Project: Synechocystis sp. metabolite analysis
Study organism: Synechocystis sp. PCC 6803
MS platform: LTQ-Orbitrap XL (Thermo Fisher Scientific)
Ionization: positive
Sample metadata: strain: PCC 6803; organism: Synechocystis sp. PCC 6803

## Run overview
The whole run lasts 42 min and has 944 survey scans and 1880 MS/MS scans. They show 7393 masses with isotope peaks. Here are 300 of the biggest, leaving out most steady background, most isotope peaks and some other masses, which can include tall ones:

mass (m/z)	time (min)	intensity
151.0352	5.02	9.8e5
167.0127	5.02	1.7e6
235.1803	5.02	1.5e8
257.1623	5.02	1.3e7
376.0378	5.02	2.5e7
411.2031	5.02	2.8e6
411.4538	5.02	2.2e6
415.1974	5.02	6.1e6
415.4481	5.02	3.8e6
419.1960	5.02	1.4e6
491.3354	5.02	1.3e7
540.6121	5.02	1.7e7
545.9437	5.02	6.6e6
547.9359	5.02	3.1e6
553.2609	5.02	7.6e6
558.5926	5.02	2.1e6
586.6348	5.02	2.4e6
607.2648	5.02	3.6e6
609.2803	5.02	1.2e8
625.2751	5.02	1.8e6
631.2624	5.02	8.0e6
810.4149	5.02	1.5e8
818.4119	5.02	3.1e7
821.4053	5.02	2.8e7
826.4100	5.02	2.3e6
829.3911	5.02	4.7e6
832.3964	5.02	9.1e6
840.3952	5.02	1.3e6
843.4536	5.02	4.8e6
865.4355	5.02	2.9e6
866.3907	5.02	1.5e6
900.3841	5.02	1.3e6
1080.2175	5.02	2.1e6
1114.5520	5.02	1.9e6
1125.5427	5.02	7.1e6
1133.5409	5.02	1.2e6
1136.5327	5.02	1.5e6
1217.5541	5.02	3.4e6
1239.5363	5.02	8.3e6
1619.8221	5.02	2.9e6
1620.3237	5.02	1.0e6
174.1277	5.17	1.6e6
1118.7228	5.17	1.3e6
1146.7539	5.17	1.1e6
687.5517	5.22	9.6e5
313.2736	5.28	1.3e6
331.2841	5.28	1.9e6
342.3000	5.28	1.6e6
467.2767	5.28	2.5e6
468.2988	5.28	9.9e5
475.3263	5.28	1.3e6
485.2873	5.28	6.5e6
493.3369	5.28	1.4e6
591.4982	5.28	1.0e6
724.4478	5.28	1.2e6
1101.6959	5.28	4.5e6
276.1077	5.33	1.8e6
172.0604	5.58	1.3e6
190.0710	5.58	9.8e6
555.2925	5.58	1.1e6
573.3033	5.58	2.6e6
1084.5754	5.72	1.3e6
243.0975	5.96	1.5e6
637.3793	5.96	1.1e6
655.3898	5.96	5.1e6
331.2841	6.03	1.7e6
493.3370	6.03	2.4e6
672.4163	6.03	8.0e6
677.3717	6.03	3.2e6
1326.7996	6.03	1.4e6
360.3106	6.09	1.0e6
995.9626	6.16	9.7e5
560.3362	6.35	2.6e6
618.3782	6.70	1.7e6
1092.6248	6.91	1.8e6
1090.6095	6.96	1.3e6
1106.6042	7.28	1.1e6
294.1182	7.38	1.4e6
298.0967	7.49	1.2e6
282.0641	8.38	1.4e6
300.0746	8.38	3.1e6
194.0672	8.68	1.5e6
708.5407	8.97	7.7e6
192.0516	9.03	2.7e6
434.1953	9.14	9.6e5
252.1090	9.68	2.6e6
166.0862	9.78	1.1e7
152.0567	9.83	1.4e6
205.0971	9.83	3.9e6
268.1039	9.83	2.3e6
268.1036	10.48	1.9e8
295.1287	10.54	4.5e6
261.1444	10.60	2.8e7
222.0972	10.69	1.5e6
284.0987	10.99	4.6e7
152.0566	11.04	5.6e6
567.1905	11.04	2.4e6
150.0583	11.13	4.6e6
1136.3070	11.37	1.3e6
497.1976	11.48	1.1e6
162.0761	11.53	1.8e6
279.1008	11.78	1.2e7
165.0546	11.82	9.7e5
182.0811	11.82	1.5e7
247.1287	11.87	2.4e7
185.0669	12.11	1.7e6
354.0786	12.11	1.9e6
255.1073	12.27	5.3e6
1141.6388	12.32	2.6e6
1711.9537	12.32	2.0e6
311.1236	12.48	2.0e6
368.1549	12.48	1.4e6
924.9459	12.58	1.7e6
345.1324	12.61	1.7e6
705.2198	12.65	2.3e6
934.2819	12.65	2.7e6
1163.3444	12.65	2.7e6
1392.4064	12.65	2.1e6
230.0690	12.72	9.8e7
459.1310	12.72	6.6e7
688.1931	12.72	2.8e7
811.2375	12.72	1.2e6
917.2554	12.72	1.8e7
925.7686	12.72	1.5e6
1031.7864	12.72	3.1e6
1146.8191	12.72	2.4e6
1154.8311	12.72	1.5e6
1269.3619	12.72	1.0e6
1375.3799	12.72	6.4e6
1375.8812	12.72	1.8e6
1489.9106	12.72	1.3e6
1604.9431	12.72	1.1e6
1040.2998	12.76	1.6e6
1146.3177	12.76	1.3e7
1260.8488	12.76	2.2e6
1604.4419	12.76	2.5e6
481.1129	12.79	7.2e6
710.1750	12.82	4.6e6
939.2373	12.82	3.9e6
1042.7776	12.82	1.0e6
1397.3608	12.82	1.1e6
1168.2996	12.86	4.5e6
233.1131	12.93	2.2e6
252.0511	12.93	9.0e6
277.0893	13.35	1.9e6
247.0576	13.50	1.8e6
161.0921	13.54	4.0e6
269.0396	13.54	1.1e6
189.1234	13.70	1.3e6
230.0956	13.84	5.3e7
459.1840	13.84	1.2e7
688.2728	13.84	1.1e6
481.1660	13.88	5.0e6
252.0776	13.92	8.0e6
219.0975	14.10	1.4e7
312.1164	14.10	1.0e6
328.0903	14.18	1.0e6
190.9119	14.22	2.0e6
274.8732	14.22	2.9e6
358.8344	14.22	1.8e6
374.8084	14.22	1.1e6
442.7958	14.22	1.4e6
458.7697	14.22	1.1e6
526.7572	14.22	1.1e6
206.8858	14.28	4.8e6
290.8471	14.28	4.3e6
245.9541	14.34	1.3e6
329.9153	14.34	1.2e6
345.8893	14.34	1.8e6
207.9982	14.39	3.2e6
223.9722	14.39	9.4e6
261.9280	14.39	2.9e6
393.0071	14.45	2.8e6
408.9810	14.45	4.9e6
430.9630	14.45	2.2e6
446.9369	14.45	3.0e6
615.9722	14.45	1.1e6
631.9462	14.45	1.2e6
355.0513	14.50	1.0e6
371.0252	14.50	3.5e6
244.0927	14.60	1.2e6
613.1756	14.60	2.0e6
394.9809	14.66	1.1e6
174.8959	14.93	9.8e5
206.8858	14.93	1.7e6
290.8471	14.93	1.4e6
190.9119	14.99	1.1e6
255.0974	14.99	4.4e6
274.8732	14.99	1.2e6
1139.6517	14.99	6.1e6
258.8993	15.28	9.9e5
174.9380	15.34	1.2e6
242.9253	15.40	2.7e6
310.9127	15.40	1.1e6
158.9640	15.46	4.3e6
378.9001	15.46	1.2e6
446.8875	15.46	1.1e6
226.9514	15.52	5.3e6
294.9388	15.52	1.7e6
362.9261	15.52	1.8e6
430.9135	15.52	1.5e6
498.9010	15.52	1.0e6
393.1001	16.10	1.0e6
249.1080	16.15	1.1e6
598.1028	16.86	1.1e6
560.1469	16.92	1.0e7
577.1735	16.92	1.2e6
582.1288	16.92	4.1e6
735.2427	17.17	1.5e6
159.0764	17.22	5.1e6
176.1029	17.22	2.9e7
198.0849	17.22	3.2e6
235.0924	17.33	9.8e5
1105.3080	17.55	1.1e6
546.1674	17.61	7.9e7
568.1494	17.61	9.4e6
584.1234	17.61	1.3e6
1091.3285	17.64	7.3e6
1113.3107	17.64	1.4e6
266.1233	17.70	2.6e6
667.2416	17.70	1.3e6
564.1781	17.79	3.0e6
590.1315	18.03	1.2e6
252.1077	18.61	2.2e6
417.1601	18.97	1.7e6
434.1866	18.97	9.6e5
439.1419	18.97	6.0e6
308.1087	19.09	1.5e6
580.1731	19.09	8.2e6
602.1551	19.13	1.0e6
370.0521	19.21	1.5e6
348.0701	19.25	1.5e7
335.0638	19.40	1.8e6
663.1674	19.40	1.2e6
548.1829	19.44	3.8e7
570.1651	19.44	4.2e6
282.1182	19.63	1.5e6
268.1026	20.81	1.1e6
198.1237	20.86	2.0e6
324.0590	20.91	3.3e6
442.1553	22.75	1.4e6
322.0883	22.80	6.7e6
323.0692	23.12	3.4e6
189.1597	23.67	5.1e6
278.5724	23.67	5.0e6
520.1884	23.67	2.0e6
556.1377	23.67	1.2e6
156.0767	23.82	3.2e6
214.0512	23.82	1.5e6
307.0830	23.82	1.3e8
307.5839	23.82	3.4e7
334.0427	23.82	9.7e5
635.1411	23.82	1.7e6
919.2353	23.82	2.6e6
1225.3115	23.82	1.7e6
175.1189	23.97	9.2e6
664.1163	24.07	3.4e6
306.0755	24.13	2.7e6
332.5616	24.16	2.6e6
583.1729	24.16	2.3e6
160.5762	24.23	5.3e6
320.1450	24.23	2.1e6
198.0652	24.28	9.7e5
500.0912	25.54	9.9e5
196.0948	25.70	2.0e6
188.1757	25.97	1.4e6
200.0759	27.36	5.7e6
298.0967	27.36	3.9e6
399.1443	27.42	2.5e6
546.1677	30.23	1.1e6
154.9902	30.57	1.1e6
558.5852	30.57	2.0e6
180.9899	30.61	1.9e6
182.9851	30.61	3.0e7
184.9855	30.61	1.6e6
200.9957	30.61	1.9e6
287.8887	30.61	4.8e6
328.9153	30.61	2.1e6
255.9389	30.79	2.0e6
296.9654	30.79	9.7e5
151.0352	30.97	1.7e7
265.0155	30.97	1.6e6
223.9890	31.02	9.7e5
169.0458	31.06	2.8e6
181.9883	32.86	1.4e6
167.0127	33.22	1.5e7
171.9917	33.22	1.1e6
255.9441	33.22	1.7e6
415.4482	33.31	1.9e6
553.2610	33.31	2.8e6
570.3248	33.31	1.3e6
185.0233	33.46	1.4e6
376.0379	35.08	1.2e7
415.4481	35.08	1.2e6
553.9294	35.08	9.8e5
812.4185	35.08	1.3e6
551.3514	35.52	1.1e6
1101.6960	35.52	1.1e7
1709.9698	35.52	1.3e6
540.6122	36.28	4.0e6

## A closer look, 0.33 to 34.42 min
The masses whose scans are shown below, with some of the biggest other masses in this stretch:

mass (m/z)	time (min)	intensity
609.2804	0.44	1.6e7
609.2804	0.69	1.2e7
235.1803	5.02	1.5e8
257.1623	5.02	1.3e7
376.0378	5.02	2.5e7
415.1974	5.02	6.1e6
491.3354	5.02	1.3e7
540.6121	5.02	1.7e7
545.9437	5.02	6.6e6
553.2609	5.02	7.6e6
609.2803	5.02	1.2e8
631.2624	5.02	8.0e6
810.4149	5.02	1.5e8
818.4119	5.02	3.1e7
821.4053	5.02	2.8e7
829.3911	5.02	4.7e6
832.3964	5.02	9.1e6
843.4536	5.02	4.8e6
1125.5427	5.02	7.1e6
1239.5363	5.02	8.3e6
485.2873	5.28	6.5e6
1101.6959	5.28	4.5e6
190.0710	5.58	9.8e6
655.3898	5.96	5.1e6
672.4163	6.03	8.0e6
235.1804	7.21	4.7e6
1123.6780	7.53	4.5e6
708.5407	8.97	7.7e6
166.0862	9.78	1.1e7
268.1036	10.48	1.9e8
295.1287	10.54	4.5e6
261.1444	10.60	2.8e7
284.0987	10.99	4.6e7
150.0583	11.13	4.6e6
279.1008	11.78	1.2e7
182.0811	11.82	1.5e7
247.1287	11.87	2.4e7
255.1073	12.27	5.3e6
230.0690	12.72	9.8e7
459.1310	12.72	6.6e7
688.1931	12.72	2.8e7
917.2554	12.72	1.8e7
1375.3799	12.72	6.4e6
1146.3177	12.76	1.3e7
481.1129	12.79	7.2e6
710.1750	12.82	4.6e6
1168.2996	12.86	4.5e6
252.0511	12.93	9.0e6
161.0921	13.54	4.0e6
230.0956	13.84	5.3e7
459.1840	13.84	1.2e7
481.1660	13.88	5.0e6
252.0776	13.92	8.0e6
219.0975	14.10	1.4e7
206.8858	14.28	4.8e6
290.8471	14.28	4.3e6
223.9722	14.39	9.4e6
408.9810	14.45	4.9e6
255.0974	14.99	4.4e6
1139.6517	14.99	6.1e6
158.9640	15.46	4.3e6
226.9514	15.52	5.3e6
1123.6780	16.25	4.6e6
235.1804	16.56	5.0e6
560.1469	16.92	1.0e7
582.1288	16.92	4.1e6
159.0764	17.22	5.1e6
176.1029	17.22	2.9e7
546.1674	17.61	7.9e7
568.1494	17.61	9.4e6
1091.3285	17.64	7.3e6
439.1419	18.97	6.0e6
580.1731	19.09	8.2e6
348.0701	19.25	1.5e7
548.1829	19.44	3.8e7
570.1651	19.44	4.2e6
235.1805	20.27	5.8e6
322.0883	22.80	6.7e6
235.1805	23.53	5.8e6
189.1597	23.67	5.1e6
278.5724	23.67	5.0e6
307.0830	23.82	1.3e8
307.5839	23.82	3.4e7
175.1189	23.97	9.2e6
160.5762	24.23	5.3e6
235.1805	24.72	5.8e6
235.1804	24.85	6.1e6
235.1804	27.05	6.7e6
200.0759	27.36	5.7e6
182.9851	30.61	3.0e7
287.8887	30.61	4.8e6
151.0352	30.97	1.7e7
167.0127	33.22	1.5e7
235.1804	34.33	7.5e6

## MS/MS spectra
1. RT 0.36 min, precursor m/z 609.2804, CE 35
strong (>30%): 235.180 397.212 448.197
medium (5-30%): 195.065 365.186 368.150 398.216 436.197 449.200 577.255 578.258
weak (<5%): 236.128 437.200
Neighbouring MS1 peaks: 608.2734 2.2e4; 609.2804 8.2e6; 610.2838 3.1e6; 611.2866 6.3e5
Level 3: C33H40N2O9 | [M+H]+ | Reserpine or isomer | COC(=O)C1C2CC3c4[nH]c5cc(OC)ccc5c4CCN3CC2CC(OC(=O)c2cc(OC)c(OC)c(OC)c2)C1OC.
Fragment ions:
  195.065 C10H11O4+
  236.128 C13H18NO3+
  365.186 C22H25N2O3+
  368.150 C21H22NO5+
  397.212 C23H29N2O4+
  436.197 C22H30NO8+
  448.197 C23H30NO8+
  577.255 C32H37N2O8+ (loss of CH4O)

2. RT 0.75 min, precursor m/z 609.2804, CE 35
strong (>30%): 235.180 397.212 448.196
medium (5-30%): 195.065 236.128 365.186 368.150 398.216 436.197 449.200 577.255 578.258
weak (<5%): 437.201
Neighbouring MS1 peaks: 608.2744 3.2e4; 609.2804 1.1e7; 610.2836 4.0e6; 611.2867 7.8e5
[M+H]+, C33H40N2O9, COC(=O)C1C2CC3c4[nH]c5cc(OC)ccc5c4CCN3CC2CC(OC(=O)c2cc(OC)c(OC)c(OC)c2)C1OC, Reserpine [level 2].
Fragment ions:
  195.065 C10H11O4+ (piece *C(=O)c1cc(OC)c(OC)c(OC)c1)
  236.128 C13H18NO3+
  365.186 C22H25N2O3+
  368.150 C21H22NO5+
  397.212 C23H29N2O4+
  436.197 C22H30NO8+
  448.196 C23H30NO8+
  577.255 C32H37N2O8+ (loss of CH4O)

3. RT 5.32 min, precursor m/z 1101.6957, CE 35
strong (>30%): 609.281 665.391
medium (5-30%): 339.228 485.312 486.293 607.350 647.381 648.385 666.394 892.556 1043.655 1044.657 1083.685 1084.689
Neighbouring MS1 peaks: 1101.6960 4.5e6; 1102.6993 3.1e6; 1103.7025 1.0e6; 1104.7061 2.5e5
Aureobasidin A, CCC(C)C1NC(=O)C2CCCN2C(=O)C(Cc2ccccc2)N(C)C(=O)C(Cc2ccccc2)NC(=O)C(C(C)C)N(C)C(=O)C(C(C)CC)OC(=O)C(C(C)(C)O)N(C)C(=O)C(CC(C)C)NC(=O)C(C(C)C)N(C)C1=O or a close isomer (C60H92N8O11, [M+H]+). (p = 1.00). Class: Peptidomimetics.
Ranked candidates for C60H92N8O11 [M+H]+:
  Aureobasidin A, CCC(C)C1NC(=O)C2CCCN2C(=O)C(Cc2ccccc2)N(C)C(=O)C(Cc2ccccc2)NC(=O)C(C(C)C)N(C)C(=O)C(C(C)CC)OC(=O)C(C(C)(C)O)N(C)C(=O)C(CC(C)C)NC(=O)C(C(C)C)N(C)C1=O (0.34)
  CCC(C)C1OC(=O)C(C(C)(C)O)N(C)C(=O)C(CC(C)C)NC(=O)C(C(C)C)N(C)C(=O)C(CC(C)C)NC(=O)C2CCCN2C(=O)C(Cc2ccccc2)N(C)C(=O)C(Cc2ccccc2)NC(=O)C(C(C)C)N(C)C1=O (0.14)
  CCC(C)C1NC(=O)C2CCN(C2)C(=O)C(Cc2ccccc2)N(C)C(=O)C(Cc2ccccc2)NC(=O)C(C(C)C)N(C)C(=O)C(C(C)CC)OC(=O)C(C(C)(C)O)N(C)C(=O)C(CC(C)C)NC(=O)C(C(C)C)N(C)C1=O (0.04)
  something else (0.48)
Fragment ions:
  339.228 C18H31N2O4+
  486.293 C22H40N5O7+
  1043.655 C57H87N8O10+ (loss of C3H6O)
  1083.685 C60H91N8O10+ (loss of H2O)

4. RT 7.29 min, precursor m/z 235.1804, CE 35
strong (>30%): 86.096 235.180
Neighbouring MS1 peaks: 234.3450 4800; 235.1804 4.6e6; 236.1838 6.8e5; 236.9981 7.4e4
C14H23N2O+; most likely C14H22N2O as [M+H]+. No structure assigned. (p = 0.91).
Fragment ions:
  86.096 C5H12N+
  235.180 precursor

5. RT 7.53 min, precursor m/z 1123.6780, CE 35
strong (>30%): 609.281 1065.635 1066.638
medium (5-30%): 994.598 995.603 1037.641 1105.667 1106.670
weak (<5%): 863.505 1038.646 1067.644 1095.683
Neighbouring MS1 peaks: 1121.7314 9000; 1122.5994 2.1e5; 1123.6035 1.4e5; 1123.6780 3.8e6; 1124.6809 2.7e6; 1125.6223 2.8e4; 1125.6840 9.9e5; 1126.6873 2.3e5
Best ion formula, uncertain: C60H92N8NaO11+. (p = 0.59).
Ranked candidates for C60H92N8O11 [M+Na]+:
  Aureobasidin A, CCC(C)C1NC(=O)C2CCCN2C(=O)C(Cc2ccccc2)N(C)C(=O)C(Cc2ccccc2)NC(=O)C(C(C)C)N(C)C(=O)C(C(C)CC)OC(=O)C(C(C)(C)O)N(C)C(=O)C(CC(C)C)NC(=O)C(C(C)C)N(C)C1=O (0.29)
  something else (0.71)
Fragment ions:
  994.598 C54H81N7NaO9+
  1065.635 C57H86N8NaO10+ (loss of C3H6O)
  1105.667 C60H90N8NaO10+ (loss of H2O)

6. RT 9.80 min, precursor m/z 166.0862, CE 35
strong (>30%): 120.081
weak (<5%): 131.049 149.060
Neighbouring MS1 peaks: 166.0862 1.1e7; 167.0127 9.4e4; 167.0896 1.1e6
Phenylalanine, NC(Cc1ccccc1)C(=O)O; C9H11NO2, [M+H]+. No standard was run. (p = 0.93). Class: Carboxylic acids and derivatives.
Ranked candidates for C9H11NO2 [M+H]+:
  Phenylalanine, NC(Cc1ccccc1)C(=O)O (0.93)
  something else (0.07)
Fragment ions:
  120.081 C8H10N+ phenylalanine immonium

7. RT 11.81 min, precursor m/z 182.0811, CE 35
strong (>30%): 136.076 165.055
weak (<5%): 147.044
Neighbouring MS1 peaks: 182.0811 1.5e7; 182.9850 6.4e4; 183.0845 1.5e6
C9H12NO3+; most likely C9H11NO3 as [M+H]+. No structure assigned. (p = 0.83).
Ranked candidates for C9H11NO3 [M+H]+:
  Tyrosine, NC(Cc1ccc(O)cc1)C(=O)O (0.32)
  2-[(2-hydroxyphenyl)methylamino]acetic acid, O=C(O)CNCc1ccccc1O (0.04)
  something else (0.64)
Fragment ions:
  136.076 C8H10NO+ (loss of CH2O2)
  165.055 C9H9O3+ (loss of NH3)

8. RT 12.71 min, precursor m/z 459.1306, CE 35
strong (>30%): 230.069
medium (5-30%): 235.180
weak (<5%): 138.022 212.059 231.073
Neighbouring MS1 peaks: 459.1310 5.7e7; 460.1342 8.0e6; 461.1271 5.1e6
Best ion formula, uncertain: C12H31N2O12S2+. (p = 0.83). Class: Organic sulfonic acids and derivatives.
Fragment ions:
  138.022 C3H8NO3S+
  230.069 C6H16NO6S+

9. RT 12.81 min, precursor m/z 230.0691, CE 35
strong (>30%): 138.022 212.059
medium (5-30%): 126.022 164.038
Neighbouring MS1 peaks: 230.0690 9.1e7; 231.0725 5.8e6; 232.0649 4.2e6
Comes out with scan 8, which has this ion among its fragments, so it may be a piece broken off in the ion source. From this scan alone: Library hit: TES; C6H15NO6S; [M+H]+; O=S(=O)(O)CCNC(CO)(CO)CO. Belongs to Organic sulfonic acids and derivatives.
Fragment ions:
  126.022 C2H8NO3S+
  138.022 C3H8NO3S+ (loss of C3H8O3)
  164.038 C5H10NO3S+
  212.059 C6H14NO5S+ (loss of H2O)

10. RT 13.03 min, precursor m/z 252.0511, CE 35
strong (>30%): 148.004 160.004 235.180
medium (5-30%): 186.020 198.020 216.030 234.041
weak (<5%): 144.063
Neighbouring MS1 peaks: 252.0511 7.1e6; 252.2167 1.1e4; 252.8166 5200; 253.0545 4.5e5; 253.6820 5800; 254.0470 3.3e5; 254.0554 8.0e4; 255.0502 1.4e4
[M+Na]+ of C6H15NO6S; best candidate, uncertain: TES, O=S(=O)(O)CCNC(CO)(CO)CO. (p = 0.54). Class: Organic sulfonic acids and derivatives.
Ranked candidates for C6H15NO6S [M+Na]+:
  TES, O=S(=O)(O)CCNC(CO)(CO)CO (0.54)
  O=S(=O)(O)CCNCC(O)C(O)CO (0.13)
  O=S(=O)(O)CCNCC(O)(CO)CO (in silico) (0.04)
  something else (0.29)
Fragment ions:
  144.063 C4H11NNaO3+
  148.004 C2H7NNaO3S+
  160.004 C3H7NNaO3S+ (loss of C3H8O3)
  234.041 C6H13NNaO5S+ (loss of H2O)

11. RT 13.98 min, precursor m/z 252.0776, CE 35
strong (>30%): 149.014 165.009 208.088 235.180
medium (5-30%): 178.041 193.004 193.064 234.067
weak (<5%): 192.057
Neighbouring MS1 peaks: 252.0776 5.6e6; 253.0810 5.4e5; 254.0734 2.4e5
C9H15N3NaO2S+; most likely C9H15N3O2S as [M+Na]+. No structure assigned. (p = 0.94). Class: Carboxylic acids and derivatives.
Fragment ions:
  149.014 C5H6N2NaS+
  165.009 C5H6N2NaOS+ (loss of C4H9NO)
  178.041 C6H9N3NaS+ (loss of C3H6O2)
  193.004 C6H6N2NaO2S+ (loss of C3H9N)
  208.088 C8H15N3NaS+ (loss of CO2)
  234.067 C9H13N3NaOS+ (loss of H2O)

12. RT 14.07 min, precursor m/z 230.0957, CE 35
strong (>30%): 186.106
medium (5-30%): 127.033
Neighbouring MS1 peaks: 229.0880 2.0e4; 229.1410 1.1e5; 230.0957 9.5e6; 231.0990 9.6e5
Comes out with scan 11, and the two masses fit one molecule, C9H15N3O2S, as [M+Na]+ there and [M+H]+ here. So this ion is probably C9H16N3O2S+.
Fragment ions:
  127.033 C5H7N2S+
  186.106 C8H16N3S+ (loss of CO2)

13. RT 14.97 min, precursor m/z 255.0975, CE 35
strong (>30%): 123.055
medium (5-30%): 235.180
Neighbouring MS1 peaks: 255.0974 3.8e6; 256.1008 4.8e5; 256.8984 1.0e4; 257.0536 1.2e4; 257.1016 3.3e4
The ion is C11H15N2O5+. (p = 1.00).
Fragment ions:
  123.055 C6H7N2O+

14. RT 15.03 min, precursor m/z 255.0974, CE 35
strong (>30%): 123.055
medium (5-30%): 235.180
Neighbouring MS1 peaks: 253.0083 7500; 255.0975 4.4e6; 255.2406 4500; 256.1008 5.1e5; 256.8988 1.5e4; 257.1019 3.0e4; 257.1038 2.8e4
The ion is C11H15N2O5+. (p = 1.00).
Fragment ions:
  123.055 C6H7N2O+

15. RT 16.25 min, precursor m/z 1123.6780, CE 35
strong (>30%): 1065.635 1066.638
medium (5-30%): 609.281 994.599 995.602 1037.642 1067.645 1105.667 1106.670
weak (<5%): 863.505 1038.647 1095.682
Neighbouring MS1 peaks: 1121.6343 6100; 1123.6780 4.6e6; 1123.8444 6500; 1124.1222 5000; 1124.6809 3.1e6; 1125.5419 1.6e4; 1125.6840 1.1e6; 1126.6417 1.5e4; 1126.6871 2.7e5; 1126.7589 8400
Best ion formula, uncertain: C60H92N8NaO11+. (p = 0.59).
Ranked candidates for C60H92N8O11 [M+Na]+:
  Aureobasidin A, CCC(C)C1NC(=O)C2CCCN2C(=O)C(Cc2ccccc2)N(C)C(=O)C(Cc2ccccc2)NC(=O)C(C(C)C)N(C)C(=O)C(C(C)CC)OC(=O)C(C(C)(C)O)N(C)C(=O)C(CC(C)C)NC(=O)C(C(C)C)N(C)C1=O (0.29)
  something else (0.71)
Fragment ions:
  1065.635 C57H86N8NaO10+ (loss of C3H6O)
  1067.645 C60H87N6O11+
  1105.667 C60H90N8NaO10+ (loss of H2O)

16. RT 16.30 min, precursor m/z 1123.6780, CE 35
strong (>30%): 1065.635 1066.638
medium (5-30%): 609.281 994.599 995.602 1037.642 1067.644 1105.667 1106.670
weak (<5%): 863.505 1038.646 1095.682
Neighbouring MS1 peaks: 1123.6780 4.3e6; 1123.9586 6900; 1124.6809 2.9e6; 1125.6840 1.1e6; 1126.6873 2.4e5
Best ion formula, uncertain: C60H92N8NaO11+. (p = 0.59).
Ranked candidates for C60H92N8O11 [M+Na]+:
  Aureobasidin A, CCC(C)C1NC(=O)C2CCCN2C(=O)C(Cc2ccccc2)N(C)C(=O)C(Cc2ccccc2)NC(=O)C(C(C)C)N(C)C(=O)C(C(C)CC)OC(=O)C(C(C)(C)O)N(C)C(=O)C(CC(C)C)NC(=O)C(C(C)C)N(C)C1=O (0.29)
  something else (0.71)
Fragment ions:
  1065.635 C57H86N8NaO10+ (loss of C3H6O)
  1105.667 C60H90N8NaO10+ (loss of H2O)

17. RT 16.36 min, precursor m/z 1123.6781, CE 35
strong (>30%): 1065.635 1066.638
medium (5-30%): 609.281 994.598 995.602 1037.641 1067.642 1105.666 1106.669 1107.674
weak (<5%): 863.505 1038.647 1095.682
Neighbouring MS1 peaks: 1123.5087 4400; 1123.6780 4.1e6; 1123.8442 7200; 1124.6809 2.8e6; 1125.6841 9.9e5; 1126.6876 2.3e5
Best ion formula, uncertain: C60H92N8NaO11+. (p = 0.59).
Ranked candidates for C60H92N8O11 [M+Na]+:
  Aureobasidin A, CCC(C)C1NC(=O)C2CCCN2C(=O)C(Cc2ccccc2)N(C)C(=O)C(Cc2ccccc2)NC(=O)C(C(C)C)N(C)C(=O)C(C(C)CC)OC(=O)C(C(C)(C)O)N(C)C(=O)C(CC(C)C)NC(=O)C(C(C)C)N(C)C1=O (0.29)
  something else (0.71)
Fragment ions:
  994.598 C54H81N7NaO9+
  1065.635 C57H86N8NaO10+ (loss of C3H6O)
  1105.666 C60H90N8NaO10+ (loss of H2O)

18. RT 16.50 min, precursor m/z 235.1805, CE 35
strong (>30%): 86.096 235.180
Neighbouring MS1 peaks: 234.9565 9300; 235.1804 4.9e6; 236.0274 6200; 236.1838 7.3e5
C14H23N2O+; most likely C14H22N2O as [M+H]+. No structure assigned. This scan alone may not settle the call. (p = 0.85).
Fragment ions:
  86.096 C5H12N+
  235.180 precursor

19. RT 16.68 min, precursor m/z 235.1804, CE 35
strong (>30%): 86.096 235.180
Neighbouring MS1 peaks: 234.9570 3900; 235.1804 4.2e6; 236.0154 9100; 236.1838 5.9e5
C14H23N2O+; most likely C14H22N2O as [M+H]+. No structure assigned. This scan alone may not settle the call. (p = 0.85).
Fragment ions:
  86.096 C5H12N+
  235.180 precursor

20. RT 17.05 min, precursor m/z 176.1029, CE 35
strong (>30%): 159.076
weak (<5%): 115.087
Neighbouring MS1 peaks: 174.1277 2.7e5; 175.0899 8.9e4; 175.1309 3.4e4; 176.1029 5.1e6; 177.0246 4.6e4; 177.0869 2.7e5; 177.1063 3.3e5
[M+H]+ of C6H13N3O3, probably Citrulline, NC(=O)NCCCC(N)C(=O)O. (p = 0.78). Class: Carboxylic acids and derivatives.
Ranked candidates for C6H13N3O3 [M+H]+:
  Citrulline, NC(=O)NCCCC(N)C(=O)O (0.78)
  something else (0.22)
Fragment ions:
  115.087 C5H11N2O+ (loss of CH3NO2)
  159.076 C6H11N2O3+ (loss of NH3)

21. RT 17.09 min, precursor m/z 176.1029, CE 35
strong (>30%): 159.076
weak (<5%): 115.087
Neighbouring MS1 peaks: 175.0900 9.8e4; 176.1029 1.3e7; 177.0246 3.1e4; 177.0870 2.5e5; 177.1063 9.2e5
[M+H]+ of C6H13N3O3, probably Citrulline, NC(=O)NCCCC(N)C(=O)O. (p = 0.78). Class: Carboxylic acids and derivatives.
Ranked candidates for C6H13N3O3 [M+H]+:
  Citrulline, NC(=O)NCCCC(N)C(=O)O (0.78)
  something else (0.22)
Fragment ions:
  115.087 C5H11N2O+ (loss of CH3NO2)
  159.076 C6H11N2O3+ (loss of NH3)

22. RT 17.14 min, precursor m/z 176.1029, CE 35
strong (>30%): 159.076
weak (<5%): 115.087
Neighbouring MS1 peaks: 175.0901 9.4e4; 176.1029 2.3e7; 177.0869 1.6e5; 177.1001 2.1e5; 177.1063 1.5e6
[M+H]+ of C6H13N3O3, probably Citrulline, NC(=O)NCCCC(N)C(=O)O. (p = 0.78). Class: Carboxylic acids and derivatives.
Ranked candidates for C6H13N3O3 [M+H]+:
  Citrulline, NC(=O)NCCCC(N)C(=O)O (0.78)
  something else (0.22)
Fragment ions:
  115.087 C5H11N2O+ (loss of CH3NO2)
  159.076 C6H11N2O3+ (loss of NH3)

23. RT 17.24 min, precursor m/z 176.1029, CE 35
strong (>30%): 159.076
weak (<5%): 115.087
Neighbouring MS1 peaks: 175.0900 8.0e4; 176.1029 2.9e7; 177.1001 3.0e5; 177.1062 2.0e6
[M+H]+ of C6H13N3O3, probably Citrulline, NC(=O)NCCCC(N)C(=O)O. (p = 0.78). Class: Carboxylic acids and derivatives.
Ranked candidates for C6H13N3O3 [M+H]+:
  Citrulline, NC(=O)NCCCC(N)C(=O)O (0.78)
  something else (0.22)
Fragment ions:
  115.087 C5H11N2O+ (loss of CH3NO2)
  159.076 C6H11N2O3+ (loss of NH3)

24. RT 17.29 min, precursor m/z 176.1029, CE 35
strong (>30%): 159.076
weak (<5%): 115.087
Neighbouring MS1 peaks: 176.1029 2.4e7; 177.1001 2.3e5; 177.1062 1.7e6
[M+H]+ of C6H13N3O3, probably Citrulline, NC(=O)NCCCC(N)C(=O)O. (p = 0.78). Class: Carboxylic acids and derivatives.
Ranked candidates for C6H13N3O3 [M+H]+:
  Citrulline, NC(=O)NCCCC(N)C(=O)O (0.78)
  something else (0.22)
Fragment ions:
  115.087 C5H11N2O+ (loss of CH3NO2)
  159.076 C6H11N2O3+ (loss of NH3)

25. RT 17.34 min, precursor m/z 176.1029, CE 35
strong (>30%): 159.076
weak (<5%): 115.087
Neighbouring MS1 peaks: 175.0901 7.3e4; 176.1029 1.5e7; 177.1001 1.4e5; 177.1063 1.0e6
[M+H]+ of C6H13N3O3, probably Citrulline, NC(=O)NCCCC(N)C(=O)O. (p = 0.78). Class: Carboxylic acids and derivatives.
Ranked candidates for C6H13N3O3 [M+H]+:
  Citrulline, NC(=O)NCCCC(N)C(=O)O (0.78)
  something else (0.22)
Fragment ions:
  115.087 C5H11N2O+ (loss of CH3NO2)
  159.076 C6H11N2O3+ (loss of NH3)

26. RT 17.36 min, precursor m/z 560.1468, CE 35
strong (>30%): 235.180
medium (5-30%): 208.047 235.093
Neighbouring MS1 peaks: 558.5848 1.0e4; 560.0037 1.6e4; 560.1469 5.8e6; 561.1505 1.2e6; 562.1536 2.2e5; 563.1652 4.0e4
No annotation.

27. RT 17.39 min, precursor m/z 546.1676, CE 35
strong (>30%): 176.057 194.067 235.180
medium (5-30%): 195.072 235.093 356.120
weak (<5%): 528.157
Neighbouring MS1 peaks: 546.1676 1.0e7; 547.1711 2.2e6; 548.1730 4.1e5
C20H28N5O13+; most likely C20H27N5O13 as [M+H]+. No structure assigned. (p = 0.75).
Ranked candidates for C20H27N5O13 [M+H]+:
  COC1C(C(=O)O)OC(OCC2OC(OCc3cnc4nc(N)[nH]c(=O)c4n3)C(O)C(O)C2O)C(O)C1O (0.42)
  something else (0.58)
Fragment ions:
  176.057 C7H6N5O+
  194.067 C7H8N5O2+
  235.093 C8H15N2O6+
  235.180 C14H23N2O+
  356.120 C13H18N5O7+
  528.157 C20H26N5O12+ (loss of H2O)

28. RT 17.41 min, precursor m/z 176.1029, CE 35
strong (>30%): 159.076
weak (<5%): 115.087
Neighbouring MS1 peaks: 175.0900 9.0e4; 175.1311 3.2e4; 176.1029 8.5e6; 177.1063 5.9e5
[M+H]+ of C6H13N3O3, probably Citrulline, NC(=O)NCCCC(N)C(=O)O. (p = 0.78). Class: Carboxylic acids and derivatives.
Ranked candidates for C6H13N3O3 [M+H]+:
  Citrulline, NC(=O)NCCCC(N)C(=O)O (0.78)
  something else (0.22)
Fragment ions:
  115.087 C5H11N2O+ (loss of CH3NO2)
  159.076 C6H11N2O3+ (loss of NH3)

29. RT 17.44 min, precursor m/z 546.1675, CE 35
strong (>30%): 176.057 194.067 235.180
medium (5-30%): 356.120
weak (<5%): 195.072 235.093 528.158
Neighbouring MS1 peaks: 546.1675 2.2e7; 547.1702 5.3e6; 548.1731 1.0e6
C20H28N5O13+; most likely C20H27N5O13 as [M+H]+. No structure assigned. (p = 0.76).
Ranked candidates for C20H27N5O13 [M+H]+:
  COC1C(C(=O)O)OC(OCC2OC(OCc3cnc4nc(N)[nH]c(=O)c4n3)C(O)C(O)C2O)C(O)C1O (0.42)
  something else (0.58)
Fragment ions:
  176.057 C7H6N5O+
  194.067 C7H8N5O2+
  235.093 C8H15N2O6+
  235.180 C14H23N2O+
  356.120 C13H18N5O7+
  528.158 C20H26N5O12+ (loss of H2O)

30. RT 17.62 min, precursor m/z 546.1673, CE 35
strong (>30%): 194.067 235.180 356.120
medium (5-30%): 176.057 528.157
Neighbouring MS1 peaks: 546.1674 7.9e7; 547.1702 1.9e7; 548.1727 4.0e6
C20H28N5O13+; most likely C20H27N5O13 as [M+H]+. No structure assigned. This scan alone may not settle the call. (p = 0.72).
Ranked candidates for C20H27N5O13 [M+H]+:
  COC1C(C(=O)O)OC(OCC2OC(OCc3cnc4nc(N)[nH]c(=O)c4n3)C(O)C(O)C2O)C(O)C1O (0.30)
  something else (0.70)
Fragment ions:
  176.057 C7H6N5O+
  194.067 C7H8N5O2+
  235.180 C14H23N2O+
  356.120 C13H18N5O7+
  528.157 C20H26N5O12+ (loss of H2O)

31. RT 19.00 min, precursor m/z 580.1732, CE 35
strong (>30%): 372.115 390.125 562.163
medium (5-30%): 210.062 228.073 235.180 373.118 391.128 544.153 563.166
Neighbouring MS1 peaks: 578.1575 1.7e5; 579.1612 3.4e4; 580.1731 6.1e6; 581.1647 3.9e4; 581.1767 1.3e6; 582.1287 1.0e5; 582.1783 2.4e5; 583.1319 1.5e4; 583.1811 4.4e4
Neutral losses: H2O to 562.163.

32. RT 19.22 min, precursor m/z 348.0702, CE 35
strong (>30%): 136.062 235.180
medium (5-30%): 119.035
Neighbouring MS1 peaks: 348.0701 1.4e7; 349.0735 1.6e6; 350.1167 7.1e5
The ion is C10H15N5O7P+. (p = 0.97).
Ranked candidates for C10H14N5O7P [M+H]+:
  2'-Adenylic acid, Nc1ncnc2c1ncn2C1OC(CO)C(O)C1OP(=O)(O)O (0.20)
  something else (0.80)
Fragment ions:
  119.035 C5H3N4+
  136.062 C5H6N5+

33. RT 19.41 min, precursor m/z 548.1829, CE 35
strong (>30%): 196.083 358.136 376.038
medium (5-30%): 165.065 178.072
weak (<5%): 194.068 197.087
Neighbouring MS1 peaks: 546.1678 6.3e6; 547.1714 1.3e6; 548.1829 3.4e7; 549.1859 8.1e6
Not annotated.

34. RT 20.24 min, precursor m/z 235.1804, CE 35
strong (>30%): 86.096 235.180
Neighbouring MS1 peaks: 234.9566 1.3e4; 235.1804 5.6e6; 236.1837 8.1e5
C14H23N2O+; most likely C14H22N2O as [M+H]+. No structure assigned. (p = 0.92).
Fragment ions:
  86.096 C5H12N+
  235.180 precursor

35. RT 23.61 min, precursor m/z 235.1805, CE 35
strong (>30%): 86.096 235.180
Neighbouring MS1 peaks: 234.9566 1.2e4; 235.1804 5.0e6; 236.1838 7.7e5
C14H23N2O+; most likely C14H22N2O as [M+H]+. No structure assigned. (p = 0.92).
Fragment ions:
  86.096 C5H12N+
  235.180 precursor

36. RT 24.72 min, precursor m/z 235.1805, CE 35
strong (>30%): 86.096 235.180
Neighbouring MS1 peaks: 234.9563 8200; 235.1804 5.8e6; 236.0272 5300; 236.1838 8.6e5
C14H23N2O+; most likely C14H22N2O as [M+H]+. No structure assigned. (p = 0.92).
Fragment ions:
  86.096 C5H12N+
  235.180 precursor

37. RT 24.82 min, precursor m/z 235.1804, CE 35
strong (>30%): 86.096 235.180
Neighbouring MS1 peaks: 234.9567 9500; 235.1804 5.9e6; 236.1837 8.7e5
C14H23N2O+; most likely C14H22N2O as [M+H]+. No structure assigned. (p = 0.92).
Fragment ions:
  86.096 C5H12N+
  235.180 precursor

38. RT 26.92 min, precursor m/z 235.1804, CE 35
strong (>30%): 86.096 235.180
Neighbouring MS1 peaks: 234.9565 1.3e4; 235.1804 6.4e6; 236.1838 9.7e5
C14H23N2O+; most likely C14H22N2O as [M+H]+. No structure assigned. (p = 0.91).
Fragment ions:
  86.096 C5H12N+
  235.180 precursor

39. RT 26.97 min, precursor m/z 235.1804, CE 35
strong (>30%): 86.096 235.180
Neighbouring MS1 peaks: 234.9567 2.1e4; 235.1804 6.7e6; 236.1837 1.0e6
C14H23N2O+; most likely C14H22N2O as [M+H]+. No structure assigned. (p = 0.92).
Fragment ions:
  86.096 C5H12N+
  235.180 precursor

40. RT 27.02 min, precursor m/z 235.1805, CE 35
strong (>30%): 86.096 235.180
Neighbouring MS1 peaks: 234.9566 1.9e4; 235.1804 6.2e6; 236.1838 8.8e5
C14H23N2O+; most likely C14H22N2O as [M+H]+. No structure assigned. (p = 0.92).
Fragment ions:
  86.096 C5H12N+
  235.180 precursor

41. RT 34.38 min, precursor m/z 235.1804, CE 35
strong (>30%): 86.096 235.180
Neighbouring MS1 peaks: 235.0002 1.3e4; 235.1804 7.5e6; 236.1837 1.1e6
C14H23N2O+; most likely C14H22N2O as [M+H]+. No structure assigned. This scan alone may not settle the call. (p = 0.85).
Fragment ions:
  86.096 C5H12N+
  235.180 precursor

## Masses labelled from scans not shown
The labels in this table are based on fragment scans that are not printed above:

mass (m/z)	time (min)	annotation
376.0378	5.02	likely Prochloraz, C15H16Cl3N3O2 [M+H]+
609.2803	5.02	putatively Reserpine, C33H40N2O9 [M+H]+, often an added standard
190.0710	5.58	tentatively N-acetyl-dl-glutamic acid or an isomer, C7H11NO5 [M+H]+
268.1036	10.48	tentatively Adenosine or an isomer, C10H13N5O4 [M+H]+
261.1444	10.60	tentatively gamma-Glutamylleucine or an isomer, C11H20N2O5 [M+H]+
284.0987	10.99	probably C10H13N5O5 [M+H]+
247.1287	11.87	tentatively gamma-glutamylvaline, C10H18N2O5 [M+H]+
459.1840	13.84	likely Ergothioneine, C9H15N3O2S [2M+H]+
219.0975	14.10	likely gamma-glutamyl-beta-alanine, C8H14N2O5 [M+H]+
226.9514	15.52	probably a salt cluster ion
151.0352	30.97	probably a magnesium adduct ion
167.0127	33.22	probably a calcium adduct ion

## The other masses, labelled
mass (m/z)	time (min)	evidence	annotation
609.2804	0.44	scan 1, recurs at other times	tentatively Reserpine or an isomer, C33H40N2O9 [M+H]+, often an added standard (perhaps background, or a peak's tail)
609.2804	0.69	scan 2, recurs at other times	putatively Reserpine, C33H40N2O9 [M+H]+, often an added standard (perhaps background, or a peak's tail)
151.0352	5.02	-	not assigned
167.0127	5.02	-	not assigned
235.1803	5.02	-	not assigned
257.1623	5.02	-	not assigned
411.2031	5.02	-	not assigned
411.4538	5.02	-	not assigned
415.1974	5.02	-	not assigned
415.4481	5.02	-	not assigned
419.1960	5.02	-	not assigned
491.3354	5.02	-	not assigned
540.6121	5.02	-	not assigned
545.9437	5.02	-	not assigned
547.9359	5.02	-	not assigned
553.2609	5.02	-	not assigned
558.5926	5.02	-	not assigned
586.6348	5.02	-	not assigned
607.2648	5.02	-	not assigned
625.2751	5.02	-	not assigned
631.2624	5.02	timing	probably [M+Na]+ of the molecule that gives 609.2803 (putatively Reserpine), often an added standard
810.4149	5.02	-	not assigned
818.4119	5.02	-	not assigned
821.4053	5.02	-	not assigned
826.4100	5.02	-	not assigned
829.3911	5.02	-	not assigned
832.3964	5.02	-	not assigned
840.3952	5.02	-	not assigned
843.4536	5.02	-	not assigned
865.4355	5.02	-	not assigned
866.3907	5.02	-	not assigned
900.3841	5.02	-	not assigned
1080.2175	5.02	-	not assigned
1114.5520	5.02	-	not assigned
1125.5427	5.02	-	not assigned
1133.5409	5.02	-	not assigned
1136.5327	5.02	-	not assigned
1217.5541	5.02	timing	probably [2M+H]+ of the molecule that gives 609.2803 (putatively Reserpine), often an added standard
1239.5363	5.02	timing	probably [2M+Na]+ of the molecule that gives 609.2803 (putatively Reserpine), often an added standard
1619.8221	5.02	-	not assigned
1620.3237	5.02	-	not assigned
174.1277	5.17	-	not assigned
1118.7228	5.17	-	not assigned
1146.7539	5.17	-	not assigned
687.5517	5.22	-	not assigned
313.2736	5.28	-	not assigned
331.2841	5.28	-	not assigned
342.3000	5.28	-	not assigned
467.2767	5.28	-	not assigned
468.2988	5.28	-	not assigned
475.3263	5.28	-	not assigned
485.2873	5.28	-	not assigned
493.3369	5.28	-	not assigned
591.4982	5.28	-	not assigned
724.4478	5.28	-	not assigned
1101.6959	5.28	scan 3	Aureobasidin A or an isomer, C60H92N8O11 [M+H]+
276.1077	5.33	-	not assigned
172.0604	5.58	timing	probably [M+H-H2O]+ of the molecule that gives 190.0710 (tentatively N-acetyl-dl-glutamic acid or an isomer)
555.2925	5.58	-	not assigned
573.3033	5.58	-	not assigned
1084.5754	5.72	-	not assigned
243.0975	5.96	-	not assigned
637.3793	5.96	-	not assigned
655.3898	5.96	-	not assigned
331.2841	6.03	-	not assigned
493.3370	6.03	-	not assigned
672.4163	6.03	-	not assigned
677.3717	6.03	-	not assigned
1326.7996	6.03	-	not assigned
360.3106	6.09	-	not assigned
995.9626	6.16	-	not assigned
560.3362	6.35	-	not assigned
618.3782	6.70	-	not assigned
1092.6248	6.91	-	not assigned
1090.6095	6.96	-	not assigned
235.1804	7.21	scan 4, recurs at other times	probably C14H22N2O [M+H]+ (perhaps background, or a peak's tail)
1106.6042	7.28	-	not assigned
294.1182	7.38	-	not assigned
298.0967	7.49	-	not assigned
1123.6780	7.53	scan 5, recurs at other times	tentatively C60H92N8NaO11+ (perhaps background, or a peak's tail)
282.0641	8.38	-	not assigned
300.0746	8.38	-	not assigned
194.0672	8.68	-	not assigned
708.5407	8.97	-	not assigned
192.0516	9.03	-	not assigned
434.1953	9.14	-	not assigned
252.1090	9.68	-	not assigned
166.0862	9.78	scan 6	Phenylalanine, C9H11NO2 [M+H]+
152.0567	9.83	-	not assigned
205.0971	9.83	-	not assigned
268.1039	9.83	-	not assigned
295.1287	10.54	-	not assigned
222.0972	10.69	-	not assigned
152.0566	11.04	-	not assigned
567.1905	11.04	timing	probably [2M+H]+ of the molecule that gives 284.0987 (C10H13N5O5)
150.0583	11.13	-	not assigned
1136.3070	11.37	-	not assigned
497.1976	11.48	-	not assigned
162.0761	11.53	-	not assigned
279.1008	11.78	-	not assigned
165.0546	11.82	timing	probably [M+H-NH3]+ of the molecule that gives 182.0811 (C9H11NO3)
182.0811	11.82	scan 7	probably C9H11NO3 [M+H]+
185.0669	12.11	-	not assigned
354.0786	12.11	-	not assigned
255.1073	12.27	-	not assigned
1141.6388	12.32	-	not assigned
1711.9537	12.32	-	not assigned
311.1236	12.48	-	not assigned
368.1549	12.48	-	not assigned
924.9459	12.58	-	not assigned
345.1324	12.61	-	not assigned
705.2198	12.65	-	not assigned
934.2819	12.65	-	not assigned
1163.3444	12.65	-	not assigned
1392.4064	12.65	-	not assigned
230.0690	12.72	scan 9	putatively TES, C6H15NO6S [M+H]+, usually a lab contaminant
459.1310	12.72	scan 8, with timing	probably [2M+H]+ of the molecule that gives 230.0690 (putatively TES), usually a lab contaminant
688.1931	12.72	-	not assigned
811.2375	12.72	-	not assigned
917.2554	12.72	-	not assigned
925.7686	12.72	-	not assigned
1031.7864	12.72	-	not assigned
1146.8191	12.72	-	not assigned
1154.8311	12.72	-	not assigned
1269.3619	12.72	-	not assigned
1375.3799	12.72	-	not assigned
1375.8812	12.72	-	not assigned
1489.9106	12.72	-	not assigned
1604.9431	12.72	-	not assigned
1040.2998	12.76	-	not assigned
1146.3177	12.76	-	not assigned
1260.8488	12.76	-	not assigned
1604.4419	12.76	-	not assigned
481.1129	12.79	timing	probably [2M+Na]+ of the molecule that gives 230.0690 (putatively TES), usually a lab contaminant
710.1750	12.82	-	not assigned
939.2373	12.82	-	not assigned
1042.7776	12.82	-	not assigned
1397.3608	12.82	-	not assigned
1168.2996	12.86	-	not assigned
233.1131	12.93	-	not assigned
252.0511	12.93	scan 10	tentatively TES, C6H15NO6S [M+Na]+, usually a lab contaminant
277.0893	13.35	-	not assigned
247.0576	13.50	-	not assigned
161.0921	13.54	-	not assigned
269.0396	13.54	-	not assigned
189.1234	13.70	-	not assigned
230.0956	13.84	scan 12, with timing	probably [M+H]+ of the molecule that gives 459.1840 (likely Ergothioneine)
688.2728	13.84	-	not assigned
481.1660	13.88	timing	probably [2M+Na]+ of the molecule that gives 459.1840 (likely Ergothioneine)
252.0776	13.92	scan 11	probably C9H15N3O2S [M+Na]+
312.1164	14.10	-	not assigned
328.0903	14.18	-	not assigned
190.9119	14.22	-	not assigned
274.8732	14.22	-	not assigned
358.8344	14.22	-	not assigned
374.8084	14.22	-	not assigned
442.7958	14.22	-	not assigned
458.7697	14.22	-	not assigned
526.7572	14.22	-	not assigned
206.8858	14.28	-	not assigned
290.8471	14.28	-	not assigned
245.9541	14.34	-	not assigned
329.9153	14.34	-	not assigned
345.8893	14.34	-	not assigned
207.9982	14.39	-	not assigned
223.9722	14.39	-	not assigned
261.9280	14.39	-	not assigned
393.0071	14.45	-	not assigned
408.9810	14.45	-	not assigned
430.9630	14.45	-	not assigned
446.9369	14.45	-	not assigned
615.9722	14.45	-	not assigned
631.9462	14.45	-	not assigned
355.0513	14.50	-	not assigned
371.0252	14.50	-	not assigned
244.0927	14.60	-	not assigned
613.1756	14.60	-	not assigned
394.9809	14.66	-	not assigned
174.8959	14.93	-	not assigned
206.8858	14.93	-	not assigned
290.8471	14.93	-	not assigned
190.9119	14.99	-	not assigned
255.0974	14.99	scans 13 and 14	C11H15N2O5+
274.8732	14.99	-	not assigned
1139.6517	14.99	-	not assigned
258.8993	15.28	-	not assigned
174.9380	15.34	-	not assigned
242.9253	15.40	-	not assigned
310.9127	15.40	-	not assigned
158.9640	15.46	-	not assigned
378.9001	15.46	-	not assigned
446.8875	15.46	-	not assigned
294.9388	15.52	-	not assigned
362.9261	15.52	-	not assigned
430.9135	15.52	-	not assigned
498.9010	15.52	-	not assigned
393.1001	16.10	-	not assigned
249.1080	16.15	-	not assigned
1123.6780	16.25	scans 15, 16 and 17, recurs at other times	tentatively C60H92N8NaO11+ (perhaps background, or a peak's tail)
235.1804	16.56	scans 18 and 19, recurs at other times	probably C14H22N2O [M+H]+ (perhaps background, or a peak's tail)
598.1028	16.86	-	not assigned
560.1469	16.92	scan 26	not assigned
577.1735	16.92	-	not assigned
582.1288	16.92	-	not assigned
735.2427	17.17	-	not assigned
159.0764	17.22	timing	probably [M+H-NH3]+ of the molecule that gives 176.1029 (likely Citrulline)
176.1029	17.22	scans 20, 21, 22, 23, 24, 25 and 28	likely Citrulline, C6H13N3O3 [M+H]+
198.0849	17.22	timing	probably [M+Na]+ of the molecule that gives 176.1029 (likely Citrulline)
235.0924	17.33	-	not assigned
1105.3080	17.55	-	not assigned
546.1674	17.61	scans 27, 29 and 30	probably C20H27N5O13 [M+H]+
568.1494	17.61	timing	probably [M+Na]+ of the molecule that gives 546.1674 (C20H27N5O13)
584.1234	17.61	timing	probably [M+K]+ of the molecule that gives 546.1674 (C20H27N5O13)
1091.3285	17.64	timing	probably [2M+H]+ of the molecule that gives 546.1674 (C20H27N5O13)
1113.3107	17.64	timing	probably [2M+Na]+ of the molecule that gives 546.1674 (C20H27N5O13)
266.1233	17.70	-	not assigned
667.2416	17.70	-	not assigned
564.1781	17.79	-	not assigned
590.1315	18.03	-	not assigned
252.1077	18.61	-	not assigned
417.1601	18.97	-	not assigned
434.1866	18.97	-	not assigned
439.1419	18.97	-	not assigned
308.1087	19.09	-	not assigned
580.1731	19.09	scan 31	not assigned
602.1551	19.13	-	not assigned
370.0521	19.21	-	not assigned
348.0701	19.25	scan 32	C10H15N5O7P+
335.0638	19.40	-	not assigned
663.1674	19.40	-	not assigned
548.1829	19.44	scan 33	not assigned
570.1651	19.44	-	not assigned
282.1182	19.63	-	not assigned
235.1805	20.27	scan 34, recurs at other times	probably C14H22N2O [M+H]+ (perhaps background, or a peak's tail)
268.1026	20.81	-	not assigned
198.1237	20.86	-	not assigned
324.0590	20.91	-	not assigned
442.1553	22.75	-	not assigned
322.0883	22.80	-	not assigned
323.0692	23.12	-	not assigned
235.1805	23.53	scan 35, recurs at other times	probably C14H22N2O [M+H]+ (perhaps background, or a peak's tail)
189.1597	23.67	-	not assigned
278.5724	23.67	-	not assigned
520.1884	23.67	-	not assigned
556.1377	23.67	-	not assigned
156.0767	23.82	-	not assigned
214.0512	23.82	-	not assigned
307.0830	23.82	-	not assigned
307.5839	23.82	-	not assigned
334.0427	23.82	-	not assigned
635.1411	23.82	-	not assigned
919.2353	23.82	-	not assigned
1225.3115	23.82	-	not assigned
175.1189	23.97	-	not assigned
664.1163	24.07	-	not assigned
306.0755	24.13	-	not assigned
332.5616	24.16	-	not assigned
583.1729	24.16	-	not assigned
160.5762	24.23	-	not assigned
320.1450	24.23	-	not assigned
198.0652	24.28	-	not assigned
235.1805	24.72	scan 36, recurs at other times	probably C14H22N2O [M+H]+ (perhaps background, or a peak's tail)
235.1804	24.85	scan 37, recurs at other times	probably C14H22N2O [M+H]+ (perhaps background, or a peak's tail)
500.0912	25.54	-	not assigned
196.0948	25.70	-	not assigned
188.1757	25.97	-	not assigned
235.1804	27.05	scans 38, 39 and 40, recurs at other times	probably C14H22N2O [M+H]+ (perhaps background, or a peak's tail)
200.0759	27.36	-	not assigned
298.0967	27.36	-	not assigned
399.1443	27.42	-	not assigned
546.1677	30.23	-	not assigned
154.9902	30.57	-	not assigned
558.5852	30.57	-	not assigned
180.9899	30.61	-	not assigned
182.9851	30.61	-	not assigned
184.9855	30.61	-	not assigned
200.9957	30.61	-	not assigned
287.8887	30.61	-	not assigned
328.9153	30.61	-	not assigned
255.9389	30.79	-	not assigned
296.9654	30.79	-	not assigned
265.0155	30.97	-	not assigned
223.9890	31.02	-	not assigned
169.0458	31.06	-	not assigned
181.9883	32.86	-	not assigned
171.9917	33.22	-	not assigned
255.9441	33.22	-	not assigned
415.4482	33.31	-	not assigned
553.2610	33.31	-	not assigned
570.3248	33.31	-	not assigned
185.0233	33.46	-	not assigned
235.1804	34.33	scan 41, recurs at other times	probably C14H22N2O [M+H]+ (perhaps background, or a peak's tail)
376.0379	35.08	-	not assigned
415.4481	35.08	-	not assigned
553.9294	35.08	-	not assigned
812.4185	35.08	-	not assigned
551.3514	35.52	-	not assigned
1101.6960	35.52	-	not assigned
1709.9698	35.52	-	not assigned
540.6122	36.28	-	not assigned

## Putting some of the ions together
- At 5.02 min, 4 masses probably come from one molecule, putatively Reserpine (C33H40N2O9), often an added standard: 609.2803 [M+H]+, 631.2624 [M+Na]+, 1217.5541 [2M+H]+ and 1239.5363 [2M+Na]+.
- At 5.58 min, 2 masses probably come from one molecule, tentatively N-acetyl-dl-glutamic acid or an isomer (C7H11NO5): 190.0710 [M+H]+ and 172.0604 [M+H-H2O]+.
- At 10.99 min, 2 masses probably come from one molecule, C10H13N5O5: 284.0987 [M+H]+ and 567.1905 [2M+H]+.
- At 11.82 min, 2 masses probably come from one molecule, C9H11NO3: 182.0811 [M+H]+ and 165.0546 [M+H-NH3]+.
- At 12.72 min, 3 masses probably come from one molecule, putatively TES (C6H15NO6S), usually a lab contaminant: 230.0690 [M+H]+, 459.1310 [2M+H]+ and 481.1129 [2M+Na]+.
- At 13.84 min, 3 masses probably come from one molecule, likely Ergothioneine (C9H15N3O2S): 459.1840 [2M+H]+, 230.0956 [M+H]+ and 481.1660 [2M+Na]+.
- At 17.22 min, 3 masses probably come from one molecule, likely Citrulline (C6H13N3O3): 176.1029 [M+H]+, 198.0849 [M+Na]+ and 159.0764 [M+H-NH3]+.
- At 17.61 min, 5 masses probably come from one molecule, C20H27N5O13: 546.1674 [M+H]+, 568.1494 [M+Na]+, 584.1234 [M+K]+, 1091.3285 [2M+H]+ and 1113.3107 [2M+Na]+.